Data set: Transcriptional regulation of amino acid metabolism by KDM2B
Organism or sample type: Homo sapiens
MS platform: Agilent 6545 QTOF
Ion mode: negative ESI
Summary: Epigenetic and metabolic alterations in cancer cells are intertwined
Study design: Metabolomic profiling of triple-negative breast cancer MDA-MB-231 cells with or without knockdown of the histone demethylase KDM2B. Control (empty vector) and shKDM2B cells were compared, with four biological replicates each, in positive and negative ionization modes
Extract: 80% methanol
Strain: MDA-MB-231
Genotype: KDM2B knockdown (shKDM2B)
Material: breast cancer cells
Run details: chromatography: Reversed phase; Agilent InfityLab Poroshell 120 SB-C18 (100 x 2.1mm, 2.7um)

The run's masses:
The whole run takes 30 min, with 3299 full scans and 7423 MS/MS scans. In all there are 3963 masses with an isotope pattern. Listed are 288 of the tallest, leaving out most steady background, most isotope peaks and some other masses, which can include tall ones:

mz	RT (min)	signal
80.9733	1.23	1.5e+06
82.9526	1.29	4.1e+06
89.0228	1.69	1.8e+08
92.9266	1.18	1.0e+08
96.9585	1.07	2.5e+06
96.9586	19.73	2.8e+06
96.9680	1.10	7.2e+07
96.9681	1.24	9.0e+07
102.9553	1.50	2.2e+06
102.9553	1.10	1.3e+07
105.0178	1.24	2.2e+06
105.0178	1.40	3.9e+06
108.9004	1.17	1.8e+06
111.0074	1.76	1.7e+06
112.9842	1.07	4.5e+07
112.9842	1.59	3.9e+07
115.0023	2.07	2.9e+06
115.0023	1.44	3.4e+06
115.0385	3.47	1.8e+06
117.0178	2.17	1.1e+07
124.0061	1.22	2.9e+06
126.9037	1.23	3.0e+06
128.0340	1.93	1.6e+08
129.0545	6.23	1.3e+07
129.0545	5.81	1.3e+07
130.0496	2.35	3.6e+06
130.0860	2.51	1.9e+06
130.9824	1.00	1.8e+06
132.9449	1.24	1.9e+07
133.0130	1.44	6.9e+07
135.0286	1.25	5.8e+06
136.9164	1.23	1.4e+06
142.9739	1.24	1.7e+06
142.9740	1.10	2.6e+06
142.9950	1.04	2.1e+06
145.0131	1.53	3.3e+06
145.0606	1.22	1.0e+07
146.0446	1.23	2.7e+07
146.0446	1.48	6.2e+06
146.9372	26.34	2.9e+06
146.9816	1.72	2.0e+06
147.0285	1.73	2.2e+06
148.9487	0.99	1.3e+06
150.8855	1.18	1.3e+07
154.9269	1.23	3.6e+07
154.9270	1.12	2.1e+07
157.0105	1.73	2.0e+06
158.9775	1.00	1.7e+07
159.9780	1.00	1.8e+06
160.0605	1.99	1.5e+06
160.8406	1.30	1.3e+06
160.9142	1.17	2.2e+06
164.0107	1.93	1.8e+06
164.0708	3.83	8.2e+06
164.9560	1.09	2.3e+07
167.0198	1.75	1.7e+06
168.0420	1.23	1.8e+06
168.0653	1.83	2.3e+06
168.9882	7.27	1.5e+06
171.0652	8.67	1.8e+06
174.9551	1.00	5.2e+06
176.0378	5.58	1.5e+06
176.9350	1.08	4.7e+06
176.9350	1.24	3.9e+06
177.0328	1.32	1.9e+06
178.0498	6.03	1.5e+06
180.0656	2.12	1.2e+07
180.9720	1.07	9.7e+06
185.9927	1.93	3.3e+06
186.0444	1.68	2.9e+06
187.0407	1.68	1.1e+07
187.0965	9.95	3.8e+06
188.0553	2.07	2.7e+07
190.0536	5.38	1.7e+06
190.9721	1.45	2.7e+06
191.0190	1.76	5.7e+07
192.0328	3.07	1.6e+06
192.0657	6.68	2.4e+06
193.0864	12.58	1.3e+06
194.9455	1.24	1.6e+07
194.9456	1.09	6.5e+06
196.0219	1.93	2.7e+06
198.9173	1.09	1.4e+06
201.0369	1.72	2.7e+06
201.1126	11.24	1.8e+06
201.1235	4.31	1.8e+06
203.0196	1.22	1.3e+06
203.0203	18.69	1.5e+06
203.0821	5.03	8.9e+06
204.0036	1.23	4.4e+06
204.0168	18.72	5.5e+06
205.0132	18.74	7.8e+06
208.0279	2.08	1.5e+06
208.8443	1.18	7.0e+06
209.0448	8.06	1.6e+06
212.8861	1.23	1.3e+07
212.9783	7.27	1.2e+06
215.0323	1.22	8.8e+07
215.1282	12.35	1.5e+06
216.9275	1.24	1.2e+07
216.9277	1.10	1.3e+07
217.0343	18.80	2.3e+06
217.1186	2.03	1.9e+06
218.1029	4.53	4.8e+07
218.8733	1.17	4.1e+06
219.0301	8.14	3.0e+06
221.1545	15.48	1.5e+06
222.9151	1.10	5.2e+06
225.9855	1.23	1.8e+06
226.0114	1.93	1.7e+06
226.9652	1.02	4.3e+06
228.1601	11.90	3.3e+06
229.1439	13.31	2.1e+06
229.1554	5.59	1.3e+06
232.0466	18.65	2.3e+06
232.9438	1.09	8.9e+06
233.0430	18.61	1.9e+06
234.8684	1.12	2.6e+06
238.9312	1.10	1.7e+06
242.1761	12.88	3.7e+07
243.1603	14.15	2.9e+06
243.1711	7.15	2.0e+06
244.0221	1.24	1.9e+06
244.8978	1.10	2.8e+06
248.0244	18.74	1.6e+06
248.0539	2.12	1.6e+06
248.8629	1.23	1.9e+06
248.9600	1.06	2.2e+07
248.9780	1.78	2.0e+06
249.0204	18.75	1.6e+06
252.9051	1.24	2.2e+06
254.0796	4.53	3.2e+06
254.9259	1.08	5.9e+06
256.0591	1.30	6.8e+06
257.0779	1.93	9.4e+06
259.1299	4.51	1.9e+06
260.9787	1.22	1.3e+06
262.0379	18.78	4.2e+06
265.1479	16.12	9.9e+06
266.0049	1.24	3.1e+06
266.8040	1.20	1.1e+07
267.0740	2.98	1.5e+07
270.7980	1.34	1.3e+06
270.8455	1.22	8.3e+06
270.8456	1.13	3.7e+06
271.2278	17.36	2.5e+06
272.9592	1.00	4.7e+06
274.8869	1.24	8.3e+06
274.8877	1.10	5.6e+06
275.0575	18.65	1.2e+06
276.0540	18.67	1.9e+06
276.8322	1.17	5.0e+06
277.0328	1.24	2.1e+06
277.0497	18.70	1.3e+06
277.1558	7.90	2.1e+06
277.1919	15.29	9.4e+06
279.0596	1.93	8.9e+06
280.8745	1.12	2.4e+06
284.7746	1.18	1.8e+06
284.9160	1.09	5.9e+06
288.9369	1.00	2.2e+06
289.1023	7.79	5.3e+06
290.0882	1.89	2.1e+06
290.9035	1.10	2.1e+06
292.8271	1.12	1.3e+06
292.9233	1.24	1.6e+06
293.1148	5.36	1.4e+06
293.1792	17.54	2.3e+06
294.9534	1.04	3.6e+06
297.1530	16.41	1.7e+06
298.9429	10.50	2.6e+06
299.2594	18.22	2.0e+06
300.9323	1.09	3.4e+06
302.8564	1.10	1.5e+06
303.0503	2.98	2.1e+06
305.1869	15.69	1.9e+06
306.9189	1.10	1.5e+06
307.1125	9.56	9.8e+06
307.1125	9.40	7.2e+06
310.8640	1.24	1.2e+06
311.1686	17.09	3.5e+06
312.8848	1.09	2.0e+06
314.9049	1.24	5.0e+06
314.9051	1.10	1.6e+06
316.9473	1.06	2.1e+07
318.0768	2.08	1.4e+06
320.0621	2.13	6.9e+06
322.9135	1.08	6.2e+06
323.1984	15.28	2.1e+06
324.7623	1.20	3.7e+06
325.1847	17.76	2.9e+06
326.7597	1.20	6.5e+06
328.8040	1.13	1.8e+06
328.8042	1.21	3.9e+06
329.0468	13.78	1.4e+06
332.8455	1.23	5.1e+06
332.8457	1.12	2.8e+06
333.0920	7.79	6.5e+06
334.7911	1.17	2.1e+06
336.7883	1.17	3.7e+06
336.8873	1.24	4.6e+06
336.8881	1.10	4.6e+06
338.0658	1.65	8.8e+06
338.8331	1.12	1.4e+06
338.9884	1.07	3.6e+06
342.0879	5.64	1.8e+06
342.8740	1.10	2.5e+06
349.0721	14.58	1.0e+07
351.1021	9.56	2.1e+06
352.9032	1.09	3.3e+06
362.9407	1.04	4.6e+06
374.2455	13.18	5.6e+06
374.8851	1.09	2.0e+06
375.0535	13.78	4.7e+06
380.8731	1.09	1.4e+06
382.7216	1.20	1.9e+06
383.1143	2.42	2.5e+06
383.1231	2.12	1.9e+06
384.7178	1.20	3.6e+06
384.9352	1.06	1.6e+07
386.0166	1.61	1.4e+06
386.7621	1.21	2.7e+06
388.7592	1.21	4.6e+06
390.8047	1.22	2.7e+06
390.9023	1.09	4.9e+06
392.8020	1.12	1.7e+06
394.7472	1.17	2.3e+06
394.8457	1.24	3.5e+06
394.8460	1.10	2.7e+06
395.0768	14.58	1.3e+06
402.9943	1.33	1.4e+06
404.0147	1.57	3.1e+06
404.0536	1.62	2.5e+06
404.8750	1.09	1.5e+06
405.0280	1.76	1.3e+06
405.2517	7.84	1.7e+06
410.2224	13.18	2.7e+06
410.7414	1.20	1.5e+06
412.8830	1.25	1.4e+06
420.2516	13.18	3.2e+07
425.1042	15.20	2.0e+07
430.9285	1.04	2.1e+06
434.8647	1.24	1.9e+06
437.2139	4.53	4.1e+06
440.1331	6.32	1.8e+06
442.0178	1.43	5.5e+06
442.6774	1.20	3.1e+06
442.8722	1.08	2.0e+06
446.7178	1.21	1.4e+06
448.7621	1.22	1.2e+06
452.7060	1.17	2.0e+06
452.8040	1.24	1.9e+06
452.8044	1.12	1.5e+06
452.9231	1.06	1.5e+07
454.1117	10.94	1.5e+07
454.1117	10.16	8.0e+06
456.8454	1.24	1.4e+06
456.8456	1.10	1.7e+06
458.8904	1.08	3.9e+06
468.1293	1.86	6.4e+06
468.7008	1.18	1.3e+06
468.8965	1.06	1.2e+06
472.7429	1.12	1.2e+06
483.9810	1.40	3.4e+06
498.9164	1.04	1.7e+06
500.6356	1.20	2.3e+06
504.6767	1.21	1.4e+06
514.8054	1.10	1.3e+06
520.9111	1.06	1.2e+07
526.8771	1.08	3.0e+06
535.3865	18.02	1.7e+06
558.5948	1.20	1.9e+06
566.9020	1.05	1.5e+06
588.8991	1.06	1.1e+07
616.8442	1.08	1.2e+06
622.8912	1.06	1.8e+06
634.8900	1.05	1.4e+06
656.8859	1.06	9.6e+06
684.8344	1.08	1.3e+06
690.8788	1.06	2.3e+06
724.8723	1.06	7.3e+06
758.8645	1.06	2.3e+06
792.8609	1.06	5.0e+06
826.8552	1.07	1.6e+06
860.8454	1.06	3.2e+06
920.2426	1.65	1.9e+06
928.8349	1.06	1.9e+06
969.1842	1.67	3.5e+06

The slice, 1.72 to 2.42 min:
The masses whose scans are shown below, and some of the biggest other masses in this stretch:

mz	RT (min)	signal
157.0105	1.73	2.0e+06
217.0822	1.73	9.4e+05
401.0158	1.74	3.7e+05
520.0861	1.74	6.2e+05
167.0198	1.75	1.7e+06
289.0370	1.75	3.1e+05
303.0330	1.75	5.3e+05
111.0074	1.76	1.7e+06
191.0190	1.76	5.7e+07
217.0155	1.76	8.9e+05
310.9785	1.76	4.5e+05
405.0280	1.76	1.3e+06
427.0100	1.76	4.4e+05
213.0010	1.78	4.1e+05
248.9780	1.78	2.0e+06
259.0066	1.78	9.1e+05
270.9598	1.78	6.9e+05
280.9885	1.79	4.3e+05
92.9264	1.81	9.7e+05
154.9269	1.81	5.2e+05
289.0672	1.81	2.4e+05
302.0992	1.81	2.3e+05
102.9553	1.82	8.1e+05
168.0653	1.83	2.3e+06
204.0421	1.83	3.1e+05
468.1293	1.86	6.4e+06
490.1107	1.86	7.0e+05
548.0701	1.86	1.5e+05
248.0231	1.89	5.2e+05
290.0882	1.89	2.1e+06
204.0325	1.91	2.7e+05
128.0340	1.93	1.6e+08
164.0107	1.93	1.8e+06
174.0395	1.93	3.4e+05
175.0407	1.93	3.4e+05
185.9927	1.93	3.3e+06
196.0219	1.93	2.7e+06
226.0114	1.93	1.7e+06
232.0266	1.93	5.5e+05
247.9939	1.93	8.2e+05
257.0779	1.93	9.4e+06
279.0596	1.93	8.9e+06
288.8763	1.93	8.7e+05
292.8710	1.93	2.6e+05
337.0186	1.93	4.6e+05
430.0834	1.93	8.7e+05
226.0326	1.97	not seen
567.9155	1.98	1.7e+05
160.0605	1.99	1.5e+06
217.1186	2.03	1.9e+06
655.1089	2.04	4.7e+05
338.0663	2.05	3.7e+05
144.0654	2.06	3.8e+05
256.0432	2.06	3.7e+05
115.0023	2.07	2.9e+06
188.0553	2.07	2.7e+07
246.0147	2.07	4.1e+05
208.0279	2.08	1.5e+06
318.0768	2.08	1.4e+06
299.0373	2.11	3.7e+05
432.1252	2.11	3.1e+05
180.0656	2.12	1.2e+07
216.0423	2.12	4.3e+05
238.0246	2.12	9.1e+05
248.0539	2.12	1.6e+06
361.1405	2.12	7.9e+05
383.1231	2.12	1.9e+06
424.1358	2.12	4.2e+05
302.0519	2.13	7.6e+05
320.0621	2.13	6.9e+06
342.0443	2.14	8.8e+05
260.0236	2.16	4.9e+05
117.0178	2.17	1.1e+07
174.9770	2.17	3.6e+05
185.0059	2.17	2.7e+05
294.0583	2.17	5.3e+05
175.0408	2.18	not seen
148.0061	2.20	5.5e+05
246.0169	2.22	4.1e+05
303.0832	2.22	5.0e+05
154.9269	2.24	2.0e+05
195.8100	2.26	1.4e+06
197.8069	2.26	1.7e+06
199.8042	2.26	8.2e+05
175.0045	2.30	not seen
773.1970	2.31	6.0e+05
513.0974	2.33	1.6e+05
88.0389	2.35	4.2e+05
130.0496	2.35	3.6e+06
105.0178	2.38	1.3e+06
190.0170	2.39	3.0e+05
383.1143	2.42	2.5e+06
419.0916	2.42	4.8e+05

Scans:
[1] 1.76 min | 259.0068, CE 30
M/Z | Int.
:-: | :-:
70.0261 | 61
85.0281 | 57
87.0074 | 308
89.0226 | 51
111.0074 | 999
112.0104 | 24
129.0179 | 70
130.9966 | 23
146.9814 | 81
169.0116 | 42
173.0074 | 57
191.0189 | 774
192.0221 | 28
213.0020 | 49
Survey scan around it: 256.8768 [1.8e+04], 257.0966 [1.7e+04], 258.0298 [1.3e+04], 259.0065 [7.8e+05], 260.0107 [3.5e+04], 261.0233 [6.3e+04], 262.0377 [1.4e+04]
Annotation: Ion formula C7H8NaO9-; adduct and structure open. Another ion of the same compound would help confirm this.
Peak assignments: 85.0281 = C4H5O2-; 87.0074 = C3H3O3-; 111.0074 = C5H3O3-; 129.0179 = C5H5O4-; 173.0074 = C6H5O6-; 191.0189 = C6H7O7-

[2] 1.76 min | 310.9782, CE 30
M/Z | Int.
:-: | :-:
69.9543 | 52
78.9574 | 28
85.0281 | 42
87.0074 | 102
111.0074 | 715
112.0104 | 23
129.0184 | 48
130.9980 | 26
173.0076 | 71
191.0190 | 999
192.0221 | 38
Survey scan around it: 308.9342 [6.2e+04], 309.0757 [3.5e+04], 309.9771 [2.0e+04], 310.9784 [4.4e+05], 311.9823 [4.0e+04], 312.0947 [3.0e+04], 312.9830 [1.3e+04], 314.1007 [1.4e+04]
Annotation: Unknown.

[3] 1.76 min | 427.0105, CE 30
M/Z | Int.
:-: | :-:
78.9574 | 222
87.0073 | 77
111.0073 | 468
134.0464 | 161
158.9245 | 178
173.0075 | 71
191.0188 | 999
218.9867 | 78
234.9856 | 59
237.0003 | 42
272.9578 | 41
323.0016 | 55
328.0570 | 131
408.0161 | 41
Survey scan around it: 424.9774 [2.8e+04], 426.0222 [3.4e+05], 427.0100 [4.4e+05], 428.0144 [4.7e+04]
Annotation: No confident match or formula.

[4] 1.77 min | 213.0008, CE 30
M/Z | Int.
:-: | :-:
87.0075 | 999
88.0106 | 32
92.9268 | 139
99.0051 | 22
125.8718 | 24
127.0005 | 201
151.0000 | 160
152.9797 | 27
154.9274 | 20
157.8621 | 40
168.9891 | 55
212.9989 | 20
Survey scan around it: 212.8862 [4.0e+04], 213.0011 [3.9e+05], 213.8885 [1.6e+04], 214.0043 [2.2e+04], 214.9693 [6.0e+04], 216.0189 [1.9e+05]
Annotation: [M+Na-2H]- of C6H8O7, probably Citric acid, O=C(O)CC(O)(CC(=O)O)C(=O)O. Another ion of the same compound would help confirm this.
Peak assignments: 87.0075 = C3H3O3-; 127.0005 = C3H4NaO4-; 151.0000 = C5H4NaO4-; 212.9989 = C6H6NaO7- precursor

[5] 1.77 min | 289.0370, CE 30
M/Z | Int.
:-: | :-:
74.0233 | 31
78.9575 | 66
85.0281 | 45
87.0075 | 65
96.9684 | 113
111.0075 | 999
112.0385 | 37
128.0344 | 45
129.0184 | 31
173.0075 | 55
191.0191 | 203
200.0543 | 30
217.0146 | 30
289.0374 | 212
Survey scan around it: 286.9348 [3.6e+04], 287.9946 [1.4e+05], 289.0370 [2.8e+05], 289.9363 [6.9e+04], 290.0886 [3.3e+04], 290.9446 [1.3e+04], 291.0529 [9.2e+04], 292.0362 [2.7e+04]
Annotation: No annotation.

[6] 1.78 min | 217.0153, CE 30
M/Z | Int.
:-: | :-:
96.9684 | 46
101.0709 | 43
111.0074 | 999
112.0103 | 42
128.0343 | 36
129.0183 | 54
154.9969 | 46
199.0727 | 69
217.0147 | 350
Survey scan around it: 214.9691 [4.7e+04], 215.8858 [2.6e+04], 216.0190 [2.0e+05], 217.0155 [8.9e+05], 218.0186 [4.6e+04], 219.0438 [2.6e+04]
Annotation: Not annotated.

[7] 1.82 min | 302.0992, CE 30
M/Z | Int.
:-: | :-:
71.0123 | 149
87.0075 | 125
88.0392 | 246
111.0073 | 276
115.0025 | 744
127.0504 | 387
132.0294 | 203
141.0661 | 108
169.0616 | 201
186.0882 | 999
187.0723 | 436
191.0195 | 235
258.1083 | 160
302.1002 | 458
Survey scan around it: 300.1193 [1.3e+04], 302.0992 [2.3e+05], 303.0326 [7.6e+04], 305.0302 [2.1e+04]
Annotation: C11H16N3O7-; most likely C11H17N3O7 as [M-H]-. No structure assigned. Class: Carboxylic acids and derivatives.
Peak assignments: 87.0075 = C3H3O3-; 88.0392 = C3H6NO2-; 111.0073 = C5H3O3-; 115.0025 = C4H3O4-; 127.0504 = C5H7N2O2-; 132.0294 = C4H6NO4-; 141.0661 = C6H9N2O2-; 258.1083 = C10H16N3O5-; 302.1002 = C11H16N3O7- precursor
Ranked candidates for C11H17N3O7 [M-H]-: CC(=O)NC(CCC(N)=O)C(=O)NC(CC(=O)O)C(=O)O (in silico), p=19%; something else, p=81%

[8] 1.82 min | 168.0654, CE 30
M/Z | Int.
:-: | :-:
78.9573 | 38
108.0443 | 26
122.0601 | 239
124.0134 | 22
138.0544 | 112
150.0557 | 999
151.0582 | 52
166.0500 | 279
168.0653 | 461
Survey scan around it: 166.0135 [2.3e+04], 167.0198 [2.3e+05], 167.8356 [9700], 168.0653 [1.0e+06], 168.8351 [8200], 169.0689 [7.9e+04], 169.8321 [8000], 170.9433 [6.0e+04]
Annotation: Ion formula C8H10NO3-; adduct and structure open.
Peak assignments: 122.0601 = C7H8NO-; 138.0544 = C7H8NO2-; 150.0557 = C8H8NO2-; 168.0653 = C8H10NO3- precursor

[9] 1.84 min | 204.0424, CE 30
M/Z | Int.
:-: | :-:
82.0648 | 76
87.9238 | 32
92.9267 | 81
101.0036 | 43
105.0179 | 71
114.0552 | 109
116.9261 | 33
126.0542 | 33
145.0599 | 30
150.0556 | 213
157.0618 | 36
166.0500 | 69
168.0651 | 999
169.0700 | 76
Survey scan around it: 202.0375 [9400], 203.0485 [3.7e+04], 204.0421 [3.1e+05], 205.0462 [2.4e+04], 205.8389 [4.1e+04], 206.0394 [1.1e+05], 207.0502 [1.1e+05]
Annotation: Neutral losses: HCl to 168.0651. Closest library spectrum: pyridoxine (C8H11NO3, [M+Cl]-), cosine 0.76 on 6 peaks; too weak to name it.

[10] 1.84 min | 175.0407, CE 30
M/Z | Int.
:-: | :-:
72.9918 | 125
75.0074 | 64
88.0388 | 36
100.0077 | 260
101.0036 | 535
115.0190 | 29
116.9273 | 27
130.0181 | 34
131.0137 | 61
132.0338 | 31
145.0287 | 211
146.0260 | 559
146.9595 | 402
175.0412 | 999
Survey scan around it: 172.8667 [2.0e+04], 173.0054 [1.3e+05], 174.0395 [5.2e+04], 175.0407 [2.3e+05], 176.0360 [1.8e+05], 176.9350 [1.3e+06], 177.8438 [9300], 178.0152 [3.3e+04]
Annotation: Neutral losses: CH2O to 145.0287, C2H5NO2 to 100.0077.

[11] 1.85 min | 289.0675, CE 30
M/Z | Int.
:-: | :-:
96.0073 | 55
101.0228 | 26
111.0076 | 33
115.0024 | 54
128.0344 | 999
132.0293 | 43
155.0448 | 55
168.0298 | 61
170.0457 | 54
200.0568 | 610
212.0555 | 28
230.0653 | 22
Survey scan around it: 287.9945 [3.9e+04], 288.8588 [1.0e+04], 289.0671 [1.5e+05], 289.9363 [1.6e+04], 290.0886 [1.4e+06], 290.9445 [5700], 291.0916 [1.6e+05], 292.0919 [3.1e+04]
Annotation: Ion formula C10H13N2O8-; adduct and structure open.
Peak assignments: 115.0024 = C4H3O4-; 128.0344 = C5H6NO3-; 132.0293 = C4H6NO4-; 155.0448 = C6H7N2O3-

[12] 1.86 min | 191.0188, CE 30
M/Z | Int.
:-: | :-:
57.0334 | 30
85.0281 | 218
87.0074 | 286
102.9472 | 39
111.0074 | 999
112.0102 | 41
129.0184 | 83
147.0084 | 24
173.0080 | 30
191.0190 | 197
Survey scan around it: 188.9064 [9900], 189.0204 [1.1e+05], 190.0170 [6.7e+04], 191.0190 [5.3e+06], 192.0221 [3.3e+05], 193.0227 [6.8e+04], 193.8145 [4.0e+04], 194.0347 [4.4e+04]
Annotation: Comes out with scan 4, and together they fit one molecule, C6H8O7, as [M+Na-2H]- there and [M-H]- here. The ion is then C6H7O7-.
Peak assignments: 85.0281 = C4H5O2-; 87.0074 = C3H3O3-; 111.0074 = C5H3O3-; 129.0184 = C5H5O4-; 191.0190 = C6H7O7- precursor

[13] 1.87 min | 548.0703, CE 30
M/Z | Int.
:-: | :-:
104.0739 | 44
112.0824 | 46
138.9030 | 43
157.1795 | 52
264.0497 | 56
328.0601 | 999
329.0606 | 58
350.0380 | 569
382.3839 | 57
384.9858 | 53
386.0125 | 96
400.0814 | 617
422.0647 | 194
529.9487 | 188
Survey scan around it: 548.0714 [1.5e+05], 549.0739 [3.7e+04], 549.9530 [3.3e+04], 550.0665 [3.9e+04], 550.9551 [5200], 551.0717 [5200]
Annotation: Formula candidates: C15H24N3O15P2- 0.11.

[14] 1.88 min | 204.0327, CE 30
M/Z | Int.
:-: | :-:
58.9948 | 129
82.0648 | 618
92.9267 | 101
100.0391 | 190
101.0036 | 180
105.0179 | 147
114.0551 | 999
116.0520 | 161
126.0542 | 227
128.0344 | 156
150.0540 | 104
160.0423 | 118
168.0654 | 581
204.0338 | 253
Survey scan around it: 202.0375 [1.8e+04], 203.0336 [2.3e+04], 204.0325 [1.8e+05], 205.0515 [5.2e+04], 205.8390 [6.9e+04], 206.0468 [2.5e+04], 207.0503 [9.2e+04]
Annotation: Neutral losses: CO2 to 160.0423.

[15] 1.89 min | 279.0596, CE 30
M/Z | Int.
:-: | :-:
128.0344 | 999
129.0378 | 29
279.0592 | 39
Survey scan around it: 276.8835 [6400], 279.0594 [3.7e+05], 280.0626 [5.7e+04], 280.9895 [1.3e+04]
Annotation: Ion formula C10H12N2NaO6-; adduct and structure open. Another ion of the same compound would help confirm this.
Peak assignments: 128.0344 = C5H6NO3-; 279.0592 = C10H12N2NaO6- precursor

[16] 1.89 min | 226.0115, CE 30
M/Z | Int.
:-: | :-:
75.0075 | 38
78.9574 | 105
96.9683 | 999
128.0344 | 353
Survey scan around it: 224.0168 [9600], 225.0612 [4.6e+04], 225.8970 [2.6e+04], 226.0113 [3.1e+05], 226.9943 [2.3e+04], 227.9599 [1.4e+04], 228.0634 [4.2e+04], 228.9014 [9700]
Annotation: Ion formula C5H9NO7P-; adduct and structure open. Class: Carboxylic acids and derivatives.
Peak assignments: 78.9574 = O3P-; 96.9683 = H2O4P-; 128.0344 = C5H6NO3-

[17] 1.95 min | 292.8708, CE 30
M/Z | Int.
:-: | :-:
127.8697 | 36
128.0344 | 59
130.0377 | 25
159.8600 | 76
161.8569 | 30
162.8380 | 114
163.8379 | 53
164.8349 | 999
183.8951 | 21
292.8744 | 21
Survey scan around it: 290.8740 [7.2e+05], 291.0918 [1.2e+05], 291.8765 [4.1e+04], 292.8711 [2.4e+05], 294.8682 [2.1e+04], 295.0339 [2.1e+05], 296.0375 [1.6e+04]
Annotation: Likely inorganic or metal-containing ion.

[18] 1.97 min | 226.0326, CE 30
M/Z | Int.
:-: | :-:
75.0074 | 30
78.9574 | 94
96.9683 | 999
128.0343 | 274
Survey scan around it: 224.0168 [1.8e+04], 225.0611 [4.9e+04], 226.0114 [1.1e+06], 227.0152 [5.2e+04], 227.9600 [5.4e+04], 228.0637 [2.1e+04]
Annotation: Likely inorganic or metal-containing ion.

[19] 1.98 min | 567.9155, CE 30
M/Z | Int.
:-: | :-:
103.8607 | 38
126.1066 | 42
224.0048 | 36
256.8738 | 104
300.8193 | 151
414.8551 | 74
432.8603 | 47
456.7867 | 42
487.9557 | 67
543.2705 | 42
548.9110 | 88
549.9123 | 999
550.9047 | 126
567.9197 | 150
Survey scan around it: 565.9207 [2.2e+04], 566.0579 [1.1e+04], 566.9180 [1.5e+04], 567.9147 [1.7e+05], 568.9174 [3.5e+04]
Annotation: Likely inorganic or metal-containing ion.

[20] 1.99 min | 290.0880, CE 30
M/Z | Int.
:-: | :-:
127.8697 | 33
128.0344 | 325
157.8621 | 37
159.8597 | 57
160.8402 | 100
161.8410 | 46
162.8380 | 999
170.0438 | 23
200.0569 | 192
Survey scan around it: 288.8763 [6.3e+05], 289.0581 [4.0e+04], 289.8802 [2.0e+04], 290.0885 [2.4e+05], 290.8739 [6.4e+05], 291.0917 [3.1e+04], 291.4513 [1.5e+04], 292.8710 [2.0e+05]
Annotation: Ion formula C11H16NO8-; adduct and structure open. This scan alone may not settle the call. Much of the strong signal is not assigned to this ion. The spectrum may be mixed.

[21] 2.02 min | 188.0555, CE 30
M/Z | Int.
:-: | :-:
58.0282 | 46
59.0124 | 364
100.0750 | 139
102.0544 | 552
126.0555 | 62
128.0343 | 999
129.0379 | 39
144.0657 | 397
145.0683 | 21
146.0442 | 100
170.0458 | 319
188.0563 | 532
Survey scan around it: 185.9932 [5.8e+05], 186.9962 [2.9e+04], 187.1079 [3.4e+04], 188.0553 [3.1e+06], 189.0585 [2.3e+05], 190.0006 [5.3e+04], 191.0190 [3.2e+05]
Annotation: Neutral losses: C2H2O to 146.0442, C2H4O2 to 128.0343, C3H2O3 to 102.0544, C5H7NO3 to 59.0124.

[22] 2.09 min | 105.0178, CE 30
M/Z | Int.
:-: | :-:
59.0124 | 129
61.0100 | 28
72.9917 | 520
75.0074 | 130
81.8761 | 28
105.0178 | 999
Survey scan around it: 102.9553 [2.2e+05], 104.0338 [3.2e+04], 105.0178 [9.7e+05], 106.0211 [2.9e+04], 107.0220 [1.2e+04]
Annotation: Neutral losses: CH2O to 75.0074, CH4O to 72.9917, CH2O2 to 59.0124.

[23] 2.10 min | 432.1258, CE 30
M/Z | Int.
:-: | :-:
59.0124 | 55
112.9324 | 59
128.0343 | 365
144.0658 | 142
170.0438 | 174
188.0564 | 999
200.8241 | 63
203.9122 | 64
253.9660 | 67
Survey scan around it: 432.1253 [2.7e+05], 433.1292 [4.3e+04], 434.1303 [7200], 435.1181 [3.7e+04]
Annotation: Unassigned.

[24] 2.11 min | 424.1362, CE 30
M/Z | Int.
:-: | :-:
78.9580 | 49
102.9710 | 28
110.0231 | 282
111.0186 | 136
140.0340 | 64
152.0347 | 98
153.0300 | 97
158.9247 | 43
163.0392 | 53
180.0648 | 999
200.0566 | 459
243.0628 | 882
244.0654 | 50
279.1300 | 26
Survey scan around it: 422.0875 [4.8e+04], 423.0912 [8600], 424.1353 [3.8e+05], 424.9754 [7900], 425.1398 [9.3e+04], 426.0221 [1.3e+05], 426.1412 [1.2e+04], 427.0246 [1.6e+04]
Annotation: Unknown.

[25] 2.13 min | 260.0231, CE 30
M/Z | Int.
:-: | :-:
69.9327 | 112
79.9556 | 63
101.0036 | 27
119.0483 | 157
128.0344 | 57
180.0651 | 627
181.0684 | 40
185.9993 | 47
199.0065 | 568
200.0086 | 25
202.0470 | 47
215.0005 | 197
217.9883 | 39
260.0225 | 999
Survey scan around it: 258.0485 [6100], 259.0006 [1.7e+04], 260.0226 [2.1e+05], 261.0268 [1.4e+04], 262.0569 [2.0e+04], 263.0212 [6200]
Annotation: Tentative composition C9H10NO6S-. The call may need more than this one scan.
Peak assignments: 119.0483 = C8H7O-; 128.0344 = C5H6NO3-; 180.0651 = C9H10NO3-; 215.0005 = C8H7O5S-; 260.0225 = C9H10NO6S- precursor

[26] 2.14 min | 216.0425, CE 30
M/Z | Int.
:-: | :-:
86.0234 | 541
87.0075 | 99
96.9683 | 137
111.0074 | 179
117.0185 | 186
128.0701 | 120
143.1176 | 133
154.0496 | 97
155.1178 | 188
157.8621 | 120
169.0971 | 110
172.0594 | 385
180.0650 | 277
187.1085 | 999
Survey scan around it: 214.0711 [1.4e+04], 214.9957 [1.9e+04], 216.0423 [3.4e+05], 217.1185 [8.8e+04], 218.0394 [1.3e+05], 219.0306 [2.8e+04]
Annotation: Ion formula C9H11ClNO3-; adduct and structure open. Another ion of the same compound would help confirm this. Much of the strong signal is not assigned to this ion.

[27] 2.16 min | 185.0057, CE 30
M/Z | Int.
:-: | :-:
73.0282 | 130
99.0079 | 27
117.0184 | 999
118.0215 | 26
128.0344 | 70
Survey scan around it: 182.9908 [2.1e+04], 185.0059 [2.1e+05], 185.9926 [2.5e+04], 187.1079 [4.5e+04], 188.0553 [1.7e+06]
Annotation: Not annotated.

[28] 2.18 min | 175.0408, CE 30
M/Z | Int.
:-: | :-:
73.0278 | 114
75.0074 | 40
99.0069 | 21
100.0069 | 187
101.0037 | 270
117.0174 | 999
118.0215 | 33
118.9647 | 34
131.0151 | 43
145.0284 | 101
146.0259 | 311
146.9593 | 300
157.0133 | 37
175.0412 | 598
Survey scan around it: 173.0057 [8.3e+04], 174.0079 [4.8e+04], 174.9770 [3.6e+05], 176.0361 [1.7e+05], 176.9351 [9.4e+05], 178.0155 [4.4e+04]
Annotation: Neutral losses: CH2O to 145.0284, C2H5NO2 to 100.0069.

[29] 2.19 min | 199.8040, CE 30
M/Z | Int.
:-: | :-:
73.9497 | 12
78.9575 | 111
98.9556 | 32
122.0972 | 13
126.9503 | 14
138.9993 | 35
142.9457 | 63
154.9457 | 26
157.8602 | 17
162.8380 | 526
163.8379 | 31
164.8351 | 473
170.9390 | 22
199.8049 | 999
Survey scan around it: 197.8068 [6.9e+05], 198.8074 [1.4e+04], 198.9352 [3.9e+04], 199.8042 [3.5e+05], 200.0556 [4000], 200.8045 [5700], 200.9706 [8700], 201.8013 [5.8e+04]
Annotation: Likely inorganic or metal-containing ion.

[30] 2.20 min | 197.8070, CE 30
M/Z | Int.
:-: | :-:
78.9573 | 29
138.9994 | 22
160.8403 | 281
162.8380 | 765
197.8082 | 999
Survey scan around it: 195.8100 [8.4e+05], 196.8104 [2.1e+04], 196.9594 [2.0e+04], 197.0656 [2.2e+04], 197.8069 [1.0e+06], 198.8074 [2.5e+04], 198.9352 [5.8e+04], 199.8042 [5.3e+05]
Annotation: Likely inorganic or metal-containing ion. This scan alone may not settle the call.

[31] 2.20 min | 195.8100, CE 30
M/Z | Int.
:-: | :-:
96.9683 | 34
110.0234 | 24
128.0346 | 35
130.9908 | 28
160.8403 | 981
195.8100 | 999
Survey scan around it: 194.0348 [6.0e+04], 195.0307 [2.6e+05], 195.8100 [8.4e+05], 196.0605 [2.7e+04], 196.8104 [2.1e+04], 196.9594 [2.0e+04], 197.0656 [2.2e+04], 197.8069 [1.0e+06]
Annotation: Likely inorganic or metal-containing ion.

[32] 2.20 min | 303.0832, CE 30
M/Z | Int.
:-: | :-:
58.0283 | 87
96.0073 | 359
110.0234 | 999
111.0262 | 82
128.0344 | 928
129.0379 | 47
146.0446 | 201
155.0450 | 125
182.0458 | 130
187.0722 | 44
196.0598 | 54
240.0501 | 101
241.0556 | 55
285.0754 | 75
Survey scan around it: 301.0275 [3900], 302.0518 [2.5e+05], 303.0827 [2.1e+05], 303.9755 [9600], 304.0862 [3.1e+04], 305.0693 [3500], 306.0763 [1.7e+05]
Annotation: [M-H]- of C11H16N2O8; probably spaglumic acid, CC(=O)NC(CC(=O)O)C(=O)NC(CCC(=O)O)C(=O)O or a near isomer. Class: Carboxylic acids and derivatives.
Peak assignments: 96.0073 = C4H2NO2-; 110.0234 = C5H4NO2-; 128.0344 = C5H6NO3-; 146.0446 = C5H8NO4-; 155.0450 = C6H7N2O3-; 196.0598 = C9H10NO4-; 240.0501 = C10H10NO6-

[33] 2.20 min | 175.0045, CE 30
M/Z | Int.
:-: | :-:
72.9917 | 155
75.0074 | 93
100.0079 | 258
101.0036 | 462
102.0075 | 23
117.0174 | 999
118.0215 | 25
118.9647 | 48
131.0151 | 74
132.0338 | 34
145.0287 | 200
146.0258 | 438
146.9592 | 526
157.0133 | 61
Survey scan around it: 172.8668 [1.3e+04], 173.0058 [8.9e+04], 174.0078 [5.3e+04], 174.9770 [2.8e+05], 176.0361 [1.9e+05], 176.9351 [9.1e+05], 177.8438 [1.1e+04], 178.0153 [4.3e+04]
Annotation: Neutral losses: C2H2O3 to 101.0036.

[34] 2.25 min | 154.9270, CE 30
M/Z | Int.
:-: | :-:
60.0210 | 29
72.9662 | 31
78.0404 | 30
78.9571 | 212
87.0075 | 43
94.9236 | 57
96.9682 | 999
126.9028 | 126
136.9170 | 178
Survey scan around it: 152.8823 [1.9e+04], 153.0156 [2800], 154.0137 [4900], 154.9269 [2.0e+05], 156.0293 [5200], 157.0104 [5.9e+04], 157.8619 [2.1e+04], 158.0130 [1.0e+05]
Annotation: Likely inorganic or metal-containing ion.

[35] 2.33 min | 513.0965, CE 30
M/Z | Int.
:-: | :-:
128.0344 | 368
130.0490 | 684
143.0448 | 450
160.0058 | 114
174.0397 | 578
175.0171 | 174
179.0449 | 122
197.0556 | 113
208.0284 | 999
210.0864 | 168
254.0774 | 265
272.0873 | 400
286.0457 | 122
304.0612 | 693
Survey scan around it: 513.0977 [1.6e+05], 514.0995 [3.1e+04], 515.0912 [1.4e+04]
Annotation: Unknown.

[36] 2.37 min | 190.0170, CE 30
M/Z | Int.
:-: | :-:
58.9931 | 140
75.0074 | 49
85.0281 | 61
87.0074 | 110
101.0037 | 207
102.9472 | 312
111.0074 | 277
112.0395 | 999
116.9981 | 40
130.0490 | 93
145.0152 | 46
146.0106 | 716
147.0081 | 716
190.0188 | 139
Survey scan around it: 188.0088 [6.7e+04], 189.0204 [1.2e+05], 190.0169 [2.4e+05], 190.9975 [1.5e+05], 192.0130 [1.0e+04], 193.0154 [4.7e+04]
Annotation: Not annotated.

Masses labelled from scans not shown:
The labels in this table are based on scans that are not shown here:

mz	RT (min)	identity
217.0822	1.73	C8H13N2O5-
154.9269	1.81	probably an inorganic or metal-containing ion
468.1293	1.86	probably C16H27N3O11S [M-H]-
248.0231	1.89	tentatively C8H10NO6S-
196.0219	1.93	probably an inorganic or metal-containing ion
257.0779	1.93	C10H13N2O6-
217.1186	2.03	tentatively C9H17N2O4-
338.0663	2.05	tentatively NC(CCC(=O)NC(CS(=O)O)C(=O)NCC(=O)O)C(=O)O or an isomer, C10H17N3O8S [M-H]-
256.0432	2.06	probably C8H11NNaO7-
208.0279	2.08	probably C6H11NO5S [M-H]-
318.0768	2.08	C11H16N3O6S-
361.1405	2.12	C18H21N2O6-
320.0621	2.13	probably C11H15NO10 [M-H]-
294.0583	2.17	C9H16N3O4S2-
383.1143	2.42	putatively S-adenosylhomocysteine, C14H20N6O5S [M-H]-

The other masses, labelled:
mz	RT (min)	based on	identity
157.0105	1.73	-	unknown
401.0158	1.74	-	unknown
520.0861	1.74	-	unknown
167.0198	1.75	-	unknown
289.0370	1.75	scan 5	unknown
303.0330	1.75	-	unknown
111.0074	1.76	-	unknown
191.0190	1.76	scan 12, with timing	probably [M-H]- of the molecule that gives 213.0010 (likely Citric acid)
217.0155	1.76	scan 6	unknown
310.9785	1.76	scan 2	unknown
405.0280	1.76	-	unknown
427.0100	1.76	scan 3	unknown
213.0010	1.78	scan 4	likely Citric acid, C6H8O7 [M+Na-2H]-
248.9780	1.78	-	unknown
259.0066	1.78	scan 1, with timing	probably [M-H+HCOONa]- of the molecule that gives 213.0010 (likely Citric acid)
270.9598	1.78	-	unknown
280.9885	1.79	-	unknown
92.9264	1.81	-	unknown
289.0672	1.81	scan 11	C10H13N2O8-
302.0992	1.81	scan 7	probably C11H17N3O7 [M-H]-
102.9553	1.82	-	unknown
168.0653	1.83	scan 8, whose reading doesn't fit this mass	unknown
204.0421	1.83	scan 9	unknown
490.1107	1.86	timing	probably [M+Na-2H]- of the molecule that gives 468.1293 (C16H27N3O11S)
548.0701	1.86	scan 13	unknown
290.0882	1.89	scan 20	probably C11H16NO8- (the spectrum may be mixed)
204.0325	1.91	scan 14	unknown
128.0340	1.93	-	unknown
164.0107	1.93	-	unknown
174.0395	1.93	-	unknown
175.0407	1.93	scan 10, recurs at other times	unknown (perhaps background, or a peak's tail)
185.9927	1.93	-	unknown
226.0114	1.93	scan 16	C5H9NO7P-
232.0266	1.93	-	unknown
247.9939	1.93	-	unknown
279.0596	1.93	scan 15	probably C10H12N2NaO6-
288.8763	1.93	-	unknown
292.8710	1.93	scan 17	probably an inorganic or metal-containing ion
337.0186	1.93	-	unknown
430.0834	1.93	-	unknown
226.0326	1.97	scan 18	probably an inorganic or metal-containing ion (not in the survey scan, so doubtful)
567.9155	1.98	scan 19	probably an inorganic or metal-containing ion
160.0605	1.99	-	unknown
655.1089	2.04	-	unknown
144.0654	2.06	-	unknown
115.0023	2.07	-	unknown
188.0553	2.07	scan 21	unknown
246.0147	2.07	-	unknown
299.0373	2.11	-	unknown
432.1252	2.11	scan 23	unknown
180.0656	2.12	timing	probably [M-H]- of the molecule that gives 216.0423 (C9H11NO3)
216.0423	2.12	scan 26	probably C9H11ClNO3- (the spectrum may be mixed), which with 180.0656 and 248.0539 fits [M+Cl]- of C9H11NO3
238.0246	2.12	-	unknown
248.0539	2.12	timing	probably [M-H+HCOONa]- of the molecule that gives 216.0423 (C9H11NO3)
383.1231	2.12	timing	probably [M+Na-2H]- of the molecule that gives 361.1405 (C18H22N2O6)
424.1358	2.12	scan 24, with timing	probably [M+NO3]- of the molecule that gives 361.1405 (C18H22N2O6)
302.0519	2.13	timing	probably [M-H-H2O]- of the molecule that gives 320.0621 (C11H15NO10)
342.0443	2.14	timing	probably [M+Na-2H]- of the molecule that gives 320.0621 (C11H15NO10)
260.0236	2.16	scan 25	tentatively C9H10NO6S-
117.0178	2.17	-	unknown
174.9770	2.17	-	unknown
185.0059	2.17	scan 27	unknown
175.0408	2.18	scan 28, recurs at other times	unknown (perhaps background, or a peak's tail)
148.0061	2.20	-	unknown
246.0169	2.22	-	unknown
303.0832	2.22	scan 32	likely spaglumic acid or an isomer, C11H16N2O8 [M-H]-
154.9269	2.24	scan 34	probably an inorganic or metal-containing ion
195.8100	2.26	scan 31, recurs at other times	probably an inorganic or metal-containing ion (perhaps background, or a peak's tail)
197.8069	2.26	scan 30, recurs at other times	probably an inorganic or metal-containing ion (perhaps background, or a peak's tail)
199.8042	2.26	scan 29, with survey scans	probably an isotope peak of 197.8069
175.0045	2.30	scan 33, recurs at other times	unknown (perhaps background, or a peak's tail)
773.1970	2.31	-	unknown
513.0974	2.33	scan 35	unknown
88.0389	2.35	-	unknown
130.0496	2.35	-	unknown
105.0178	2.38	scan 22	unknown
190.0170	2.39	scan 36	unknown
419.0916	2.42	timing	probably [M+Cl]- of the molecule that gives 383.1143 (putatively S-adenosylhomocysteine)

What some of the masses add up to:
- At 1.78 min, 3 masses probably come from one molecule, likely Citric acid (C6H8O7): 213.0010 [M+Na-2H]-, 191.0190 [M-H]- and 259.0066 [M-H+HCOONa]-.
- At 1.86 min, 2 masses probably come from one molecule, C16H27N3O11S: 468.1293 [M-H]- and 490.1107 [M+Na-2H]-.
- At 2.12 min, 3 masses probably come from one molecule, C9H11NO3: 216.0423 [M+Cl]-, 180.0656 [M-H]- and 248.0539 [M-H+HCOONa]-.
- At 2.12 min, 3 masses probably come from one molecule, C18H22N2O6: 361.1405 [M-H]-, 424.1358 [M+NO3]- and 383.1231 [M+Na-2H]-.
- At 2.13 min, 3 masses probably come from one molecule, C11H15NO10: 320.0621 [M-H]-, 342.0443 [M+Na-2H]- and 302.0519 [M-H-H2O]-.
- At 2.42 min, 2 masses probably come from one molecule, putatively S-adenosylhomocysteine (C14H20N6O5S): 383.1143 [M-H]- and 419.0916 [M+Cl]-.